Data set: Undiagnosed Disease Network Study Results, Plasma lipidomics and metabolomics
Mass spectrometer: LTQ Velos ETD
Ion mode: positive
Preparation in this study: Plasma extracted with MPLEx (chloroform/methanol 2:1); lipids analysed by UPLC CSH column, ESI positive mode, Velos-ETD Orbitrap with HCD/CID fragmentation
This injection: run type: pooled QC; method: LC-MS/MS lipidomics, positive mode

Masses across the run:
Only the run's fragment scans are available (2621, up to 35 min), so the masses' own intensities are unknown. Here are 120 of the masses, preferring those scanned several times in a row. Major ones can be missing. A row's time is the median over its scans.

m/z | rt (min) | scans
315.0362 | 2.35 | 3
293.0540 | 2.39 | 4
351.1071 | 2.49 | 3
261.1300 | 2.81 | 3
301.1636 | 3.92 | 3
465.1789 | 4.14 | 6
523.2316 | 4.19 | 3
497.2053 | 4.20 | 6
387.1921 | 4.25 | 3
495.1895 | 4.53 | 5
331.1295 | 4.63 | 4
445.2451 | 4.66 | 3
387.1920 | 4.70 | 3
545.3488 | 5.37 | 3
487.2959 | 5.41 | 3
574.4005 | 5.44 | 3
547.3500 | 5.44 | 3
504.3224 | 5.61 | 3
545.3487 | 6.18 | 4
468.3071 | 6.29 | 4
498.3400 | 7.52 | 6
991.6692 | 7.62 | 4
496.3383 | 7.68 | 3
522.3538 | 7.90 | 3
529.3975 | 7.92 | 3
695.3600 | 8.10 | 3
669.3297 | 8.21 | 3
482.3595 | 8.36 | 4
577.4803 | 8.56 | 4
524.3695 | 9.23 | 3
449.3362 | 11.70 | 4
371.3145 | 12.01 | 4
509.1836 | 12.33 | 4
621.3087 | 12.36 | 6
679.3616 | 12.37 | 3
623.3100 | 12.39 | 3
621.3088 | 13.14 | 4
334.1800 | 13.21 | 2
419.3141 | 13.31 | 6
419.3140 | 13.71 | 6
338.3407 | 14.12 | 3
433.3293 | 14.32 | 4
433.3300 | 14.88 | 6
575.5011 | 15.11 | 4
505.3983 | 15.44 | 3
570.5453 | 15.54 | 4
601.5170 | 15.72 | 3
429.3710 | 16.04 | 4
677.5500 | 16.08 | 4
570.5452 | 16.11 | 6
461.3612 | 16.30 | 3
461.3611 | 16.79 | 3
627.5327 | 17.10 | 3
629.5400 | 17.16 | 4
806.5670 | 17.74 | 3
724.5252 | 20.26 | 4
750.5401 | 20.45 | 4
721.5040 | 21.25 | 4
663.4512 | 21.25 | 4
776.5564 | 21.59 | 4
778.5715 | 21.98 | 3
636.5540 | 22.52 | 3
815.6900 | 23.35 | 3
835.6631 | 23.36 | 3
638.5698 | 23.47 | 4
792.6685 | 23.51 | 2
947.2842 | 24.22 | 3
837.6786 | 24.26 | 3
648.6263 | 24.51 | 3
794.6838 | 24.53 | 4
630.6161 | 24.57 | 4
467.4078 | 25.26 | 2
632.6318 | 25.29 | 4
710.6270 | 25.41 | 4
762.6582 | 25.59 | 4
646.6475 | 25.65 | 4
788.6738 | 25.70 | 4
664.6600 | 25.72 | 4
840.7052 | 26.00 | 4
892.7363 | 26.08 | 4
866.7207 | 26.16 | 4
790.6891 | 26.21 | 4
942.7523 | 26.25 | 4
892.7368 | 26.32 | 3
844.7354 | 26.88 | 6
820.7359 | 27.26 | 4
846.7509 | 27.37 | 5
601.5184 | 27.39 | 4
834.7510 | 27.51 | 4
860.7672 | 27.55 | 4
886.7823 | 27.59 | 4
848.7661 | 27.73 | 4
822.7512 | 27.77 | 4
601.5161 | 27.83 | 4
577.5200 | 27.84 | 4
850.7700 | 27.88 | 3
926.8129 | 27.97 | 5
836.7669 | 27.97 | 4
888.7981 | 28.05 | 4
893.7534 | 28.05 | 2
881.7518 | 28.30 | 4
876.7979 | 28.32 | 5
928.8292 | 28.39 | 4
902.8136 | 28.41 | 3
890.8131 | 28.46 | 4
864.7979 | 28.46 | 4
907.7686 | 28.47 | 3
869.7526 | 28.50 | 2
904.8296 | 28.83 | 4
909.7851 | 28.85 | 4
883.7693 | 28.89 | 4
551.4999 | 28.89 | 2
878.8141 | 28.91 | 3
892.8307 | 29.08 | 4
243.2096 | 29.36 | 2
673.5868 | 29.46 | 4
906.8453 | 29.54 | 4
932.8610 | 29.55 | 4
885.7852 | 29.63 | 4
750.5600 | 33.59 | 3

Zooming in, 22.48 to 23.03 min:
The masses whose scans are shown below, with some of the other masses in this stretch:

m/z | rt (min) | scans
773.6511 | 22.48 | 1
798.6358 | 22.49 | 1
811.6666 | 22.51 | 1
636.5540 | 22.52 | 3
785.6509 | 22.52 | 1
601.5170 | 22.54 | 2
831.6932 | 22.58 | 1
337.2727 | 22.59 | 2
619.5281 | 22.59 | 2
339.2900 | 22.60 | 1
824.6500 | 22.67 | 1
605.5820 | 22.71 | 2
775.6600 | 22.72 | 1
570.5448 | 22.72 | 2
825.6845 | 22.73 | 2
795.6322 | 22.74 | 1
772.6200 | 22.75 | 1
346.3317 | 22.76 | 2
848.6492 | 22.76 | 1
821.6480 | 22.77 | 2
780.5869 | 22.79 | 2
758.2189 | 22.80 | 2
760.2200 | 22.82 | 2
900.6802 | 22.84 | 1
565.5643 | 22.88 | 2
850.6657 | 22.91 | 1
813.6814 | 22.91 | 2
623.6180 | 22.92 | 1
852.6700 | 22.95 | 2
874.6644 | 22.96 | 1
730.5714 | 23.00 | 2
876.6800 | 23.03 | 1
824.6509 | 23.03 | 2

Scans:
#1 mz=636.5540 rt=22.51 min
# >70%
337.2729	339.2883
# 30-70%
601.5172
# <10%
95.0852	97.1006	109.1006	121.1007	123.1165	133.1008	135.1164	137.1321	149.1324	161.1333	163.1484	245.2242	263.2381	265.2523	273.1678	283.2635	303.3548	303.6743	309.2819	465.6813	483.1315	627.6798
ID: [M+NH4]+ of DG 18:1_18:2, C39H70O5 (rule-based lipid annotation).
Peak formulas, by exact mass:
m/z 601.5172 C39H69O4+
m/z 339.2883 C21H39O3+
m/z 337.2729 C21H37O3+
m/z 283.2635 C18H35O2+
m/z 265.2523 C18H33O+
m/z 135.1164 C10H15+
m/z 123.1165 C9H15+
m/z 121.1007 C9H13+
m/z 109.1006 C8H13+
m/z 97.1006 C7H13+
m/z 95.0852 C7H11+

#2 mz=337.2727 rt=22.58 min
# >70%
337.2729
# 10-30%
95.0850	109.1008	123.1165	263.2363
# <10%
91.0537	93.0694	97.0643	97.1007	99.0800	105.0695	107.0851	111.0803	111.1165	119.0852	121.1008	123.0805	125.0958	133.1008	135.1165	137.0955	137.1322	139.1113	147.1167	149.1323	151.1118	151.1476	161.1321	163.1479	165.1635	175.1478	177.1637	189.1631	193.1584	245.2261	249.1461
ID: Ion formula C21H37O3+; adduct and structure open.
Peak formulas, by exact mass:
m/z 337.2729 C21H37O3+ (precursor)
m/z 263.2363 C18H31O+
m/z 245.2261 C18H29+
m/z 193.1584 C13H21O+
m/z 189.1631 C14H21+
m/z 177.1637 C13H21+
m/z 175.1478 C13H19+
m/z 165.1635 C12H21+
m/z 163.1479 C12H19+
m/z 161.1321 C12H17+
m/z 151.1476 C11H19+
m/z 151.1118 C10H15O+
m/z 149.1323 C11H17+
m/z 147.1167 C11H15+
m/z 139.1113 C9H15O+
m/z 137.1322 C10H17+
m/z 137.0955 C9H13O+
m/z 135.1165 C10H15+
m/z 133.1008 C10H13+
m/z 125.0958 C8H13O+
m/z 123.1165 C9H15+
m/z 123.0805 C8H11O+
m/z 121.1008 C9H13+
m/z 119.0852 C9H11+
m/z 111.1165 C8H15+
m/z 111.0803 C7H11O+
m/z 109.1008 C8H13+
m/z 107.0851 C8H11+
m/z 105.0695 C8H9+
m/z 97.1007 C7H13+
m/z 97.0643 C6H9O+
m/z 95.0850 C7H11+
m/z 93.0694 C7H9+
m/z 91.0537 C7H7+

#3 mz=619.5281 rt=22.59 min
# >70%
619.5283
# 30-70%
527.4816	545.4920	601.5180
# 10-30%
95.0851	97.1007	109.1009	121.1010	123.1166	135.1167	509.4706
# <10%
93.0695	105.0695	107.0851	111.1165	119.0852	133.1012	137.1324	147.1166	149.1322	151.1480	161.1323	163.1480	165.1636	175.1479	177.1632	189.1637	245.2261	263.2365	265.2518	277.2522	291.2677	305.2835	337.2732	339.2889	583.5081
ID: Comes out with scan 1, and together they fit one molecule, C39H70O5, as [M+NH4]+ there and [M+H]+ here. So this ion is probably C39H71O5+.
Peak formulas, by exact mass:
m/z 619.5283 C39H71O5+ (precursor)
m/z 601.5180 C39H69O4+
m/z 583.5081 C39H67O3+
m/z 545.4920 C36H65O3+
m/z 527.4816 C36H63O2+
m/z 509.4706 C36H61O+
m/z 339.2889 C21H39O3+
m/z 337.2732 C21H37O3+
m/z 305.2835 C21H37O+
m/z 291.2677 C20H35O+
m/z 277.2522 C19H33O+
m/z 265.2518 C18H33O+
m/z 263.2365 C18H31O+
m/z 245.2261 C18H29+
m/z 189.1637 C14H21+
m/z 177.1632 C13H21+
m/z 175.1479 C13H19+
m/z 165.1636 C12H21+
m/z 163.1480 C12H19+
m/z 161.1323 C12H17+
m/z 151.1480 C11H19+
m/z 149.1322 C11H17+
m/z 147.1166 C11H15+
m/z 137.1324 C10H17+
m/z 135.1167 C10H15+
m/z 133.1012 C10H13+
m/z 123.1166 C9H15+
m/z 121.1010 C9H13+
m/z 119.0852 C9H11+
m/z 111.1165 C8H15+
m/z 109.1009 C8H13+
m/z 107.0851 C8H11+
m/z 105.0695 C8H9+
m/z 97.1007 C7H13+
m/z 95.0851 C7H11+
m/z 93.0695 C7H9+

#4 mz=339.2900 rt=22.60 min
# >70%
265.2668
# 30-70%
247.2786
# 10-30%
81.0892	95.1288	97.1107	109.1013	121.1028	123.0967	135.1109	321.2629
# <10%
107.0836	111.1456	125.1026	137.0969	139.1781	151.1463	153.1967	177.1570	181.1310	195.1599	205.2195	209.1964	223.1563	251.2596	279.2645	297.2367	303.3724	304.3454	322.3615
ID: Tentative composition C21H39O3+. A better scan would help confirm this. Some main peaks are unassigned, so the spectrum may be mixed.

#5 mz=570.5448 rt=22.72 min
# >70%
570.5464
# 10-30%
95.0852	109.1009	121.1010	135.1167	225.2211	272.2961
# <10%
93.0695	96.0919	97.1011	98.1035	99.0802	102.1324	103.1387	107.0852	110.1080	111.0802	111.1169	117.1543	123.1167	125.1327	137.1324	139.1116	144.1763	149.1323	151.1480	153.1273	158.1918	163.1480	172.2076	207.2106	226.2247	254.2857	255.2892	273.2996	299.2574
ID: Small ions: 163.1480 C12H19+, 153.1273 C10H17O+, 151.1480 C11H19+, 149.1323 C11H17+, 139.1116 C9H15O+, 137.1324 C10H17+, 135.1167 C10H15+, 125.1327 C9H17+, 123.1167 C9H15+, 121.1010 C9H13+, 111.1169 C8H15+, 111.0802 C7H11O+, 109.1009 C8H13+, 107.0852 C8H11+, 97.1011 C7H13+, 95.0852 C7H11+, 93.0695 C7H9+. Formula: undetermined. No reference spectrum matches.

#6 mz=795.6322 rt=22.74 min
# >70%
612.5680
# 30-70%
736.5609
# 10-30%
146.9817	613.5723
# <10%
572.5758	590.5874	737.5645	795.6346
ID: Ion C44H89N2NaO6P+, likely [M+Na]+ of C44H89N2O6P; structure open. Class: Sphingolipids.
Peak formulas, by exact mass:
m/z 795.6346 C44H89N2NaO6P+ (precursor)
m/z 736.5609 C41H80NNaO6P+
m/z 146.9817 C2H5NaO4P+

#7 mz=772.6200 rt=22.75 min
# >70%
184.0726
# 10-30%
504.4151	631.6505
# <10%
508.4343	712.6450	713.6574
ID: Lipid: PC O-36:2 (C44H86NO7P, [M+H]+).
Peak formulas, by exact mass:
m/z 504.4151 C28H59NO4P+
m/z 184.0726 C5H15NO4P+

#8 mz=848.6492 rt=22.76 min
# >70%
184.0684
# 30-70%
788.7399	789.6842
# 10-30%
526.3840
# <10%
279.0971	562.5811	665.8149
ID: Tentative composition C50H91NO7P+. Some main peaks are unassigned, so the spectrum may be mixed.

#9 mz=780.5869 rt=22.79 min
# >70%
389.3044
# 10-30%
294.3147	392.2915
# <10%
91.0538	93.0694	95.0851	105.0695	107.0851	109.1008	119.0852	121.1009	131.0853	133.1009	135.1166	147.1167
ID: Ion formula C45H83NO7P+; adduct and structure open. Class: Glycerophospholipids.
Peak formulas, by exact mass:
m/z 392.2915 C20H43NO4P+
m/z 389.3044 C25H41O3+
m/z 294.3147 C20H40N+
m/z 121.1009 C9H13+
m/z 95.0851 C7H11+
m/z 93.0694 C7H9+

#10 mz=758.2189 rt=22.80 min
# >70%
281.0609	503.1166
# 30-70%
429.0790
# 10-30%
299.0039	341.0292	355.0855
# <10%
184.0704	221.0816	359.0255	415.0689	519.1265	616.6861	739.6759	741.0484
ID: Reads as siloxane background ion. A better scan would help confirm this.

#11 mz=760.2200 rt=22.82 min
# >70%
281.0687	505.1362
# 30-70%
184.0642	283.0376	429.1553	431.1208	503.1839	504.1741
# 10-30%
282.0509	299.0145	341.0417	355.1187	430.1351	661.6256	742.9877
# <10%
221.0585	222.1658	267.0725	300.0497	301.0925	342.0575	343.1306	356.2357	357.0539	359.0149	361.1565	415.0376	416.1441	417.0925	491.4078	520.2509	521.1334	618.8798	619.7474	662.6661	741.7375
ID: Reads as siloxane background ion. A better scan would help confirm this.

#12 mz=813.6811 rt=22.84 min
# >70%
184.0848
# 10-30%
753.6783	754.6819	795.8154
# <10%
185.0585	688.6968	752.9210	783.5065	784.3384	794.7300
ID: Likely the lipid SM 42:2;O2 (C47H93N2O6P, [M+H]+). A better scan would help confirm this.
Peak formulas, by exact mass:
m/z 754.6819 C46H93NO4P+

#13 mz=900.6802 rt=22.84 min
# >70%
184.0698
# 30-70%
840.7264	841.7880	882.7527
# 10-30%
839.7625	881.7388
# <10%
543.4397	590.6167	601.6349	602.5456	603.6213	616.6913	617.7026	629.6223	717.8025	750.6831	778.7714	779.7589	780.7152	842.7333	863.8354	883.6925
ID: Tentative composition C54H95NO7P+.

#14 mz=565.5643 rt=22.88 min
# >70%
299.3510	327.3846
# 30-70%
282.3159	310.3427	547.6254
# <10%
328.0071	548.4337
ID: Ion formula C36H73N2O2+; adduct and structure open. A better scan would help confirm this. Some main peaks are unassigned, so the spectrum may be mixed.

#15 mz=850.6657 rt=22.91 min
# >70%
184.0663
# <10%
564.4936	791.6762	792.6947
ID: Tentative composition C50H93NO7P+.

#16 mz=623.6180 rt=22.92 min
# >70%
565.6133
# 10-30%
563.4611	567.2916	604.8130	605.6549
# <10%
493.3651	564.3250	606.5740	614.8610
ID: Reads as inorganic or metal-containing ion. A better scan would help confirm this.

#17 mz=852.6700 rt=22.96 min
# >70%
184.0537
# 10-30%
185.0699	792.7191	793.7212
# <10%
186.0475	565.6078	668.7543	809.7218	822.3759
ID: Tentative composition C50H93NO7P+. The selected precursor is its M+2 isotope peak.

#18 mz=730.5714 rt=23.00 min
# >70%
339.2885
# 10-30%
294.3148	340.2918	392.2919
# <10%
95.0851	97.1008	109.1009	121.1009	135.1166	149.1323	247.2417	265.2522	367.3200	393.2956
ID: Ion formula C41H81NO7P+; adduct and structure open. Class: Glycerophospholipids.
Peak formulas, by exact mass:
m/z 392.2919 C20H43NO4P+
m/z 367.3200 C23H43O3+
m/z 339.2885 C21H39O3+
m/z 294.3148 C20H40N+

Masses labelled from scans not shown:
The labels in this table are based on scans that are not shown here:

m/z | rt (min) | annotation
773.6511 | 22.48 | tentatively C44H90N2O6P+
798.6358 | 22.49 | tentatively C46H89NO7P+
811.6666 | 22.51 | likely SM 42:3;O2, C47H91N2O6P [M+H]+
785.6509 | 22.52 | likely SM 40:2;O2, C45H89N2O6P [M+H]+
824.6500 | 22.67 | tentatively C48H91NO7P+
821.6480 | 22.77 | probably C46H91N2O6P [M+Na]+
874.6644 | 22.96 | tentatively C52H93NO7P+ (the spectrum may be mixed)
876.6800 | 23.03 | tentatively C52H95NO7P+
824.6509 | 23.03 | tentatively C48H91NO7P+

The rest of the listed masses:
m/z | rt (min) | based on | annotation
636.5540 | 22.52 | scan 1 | DG 18:1_18:2, C39H70O5 [M+NH4]+
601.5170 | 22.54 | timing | probably [M+H-H2O]+ of the molecule that gives 636.5540 (DG 18:1_18:2)
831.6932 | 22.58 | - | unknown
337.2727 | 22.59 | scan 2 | C21H37O3+
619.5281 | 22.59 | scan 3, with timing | probably [M+H]+ of the molecule that gives 636.5540 (DG 18:1_18:2)
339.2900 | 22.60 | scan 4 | tentatively C21H39O3+ (the spectrum may be mixed)
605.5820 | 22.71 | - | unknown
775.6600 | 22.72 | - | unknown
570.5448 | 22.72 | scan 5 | unknown
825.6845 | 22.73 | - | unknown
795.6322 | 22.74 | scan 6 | probably C44H89N2O6P [M+Na]+
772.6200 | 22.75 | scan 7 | PC O-36:2, C44H86NO7P [M+H]+
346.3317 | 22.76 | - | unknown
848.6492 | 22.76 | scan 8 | tentatively C50H91NO7P+ (the spectrum may be mixed)
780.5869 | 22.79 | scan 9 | C45H83NO7P+
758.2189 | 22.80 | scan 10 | probably a siloxane background ion
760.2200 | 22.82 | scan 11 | probably a siloxane background ion
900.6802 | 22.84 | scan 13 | tentatively C54H95NO7P+
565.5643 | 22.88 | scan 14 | probably C36H73N2O2+ (the spectrum may be mixed)
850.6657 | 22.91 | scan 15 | tentatively C50H93NO7P+
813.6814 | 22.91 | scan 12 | likely SM 42:2;O2, C47H93N2O6P [M+H]+
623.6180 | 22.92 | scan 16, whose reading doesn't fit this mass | unknown
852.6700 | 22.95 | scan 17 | perhaps an isotope peak of C50H93NO7P+
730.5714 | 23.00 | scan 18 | C41H81NO7P+

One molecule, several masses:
- At 22.52 min, 3 masses probably come from one molecule, DG 18:1_18:2 (C39H70O5): 636.5540 [M+NH4]+, 619.5281 [M+H]+ and 601.5170 [M+H-H2O]+.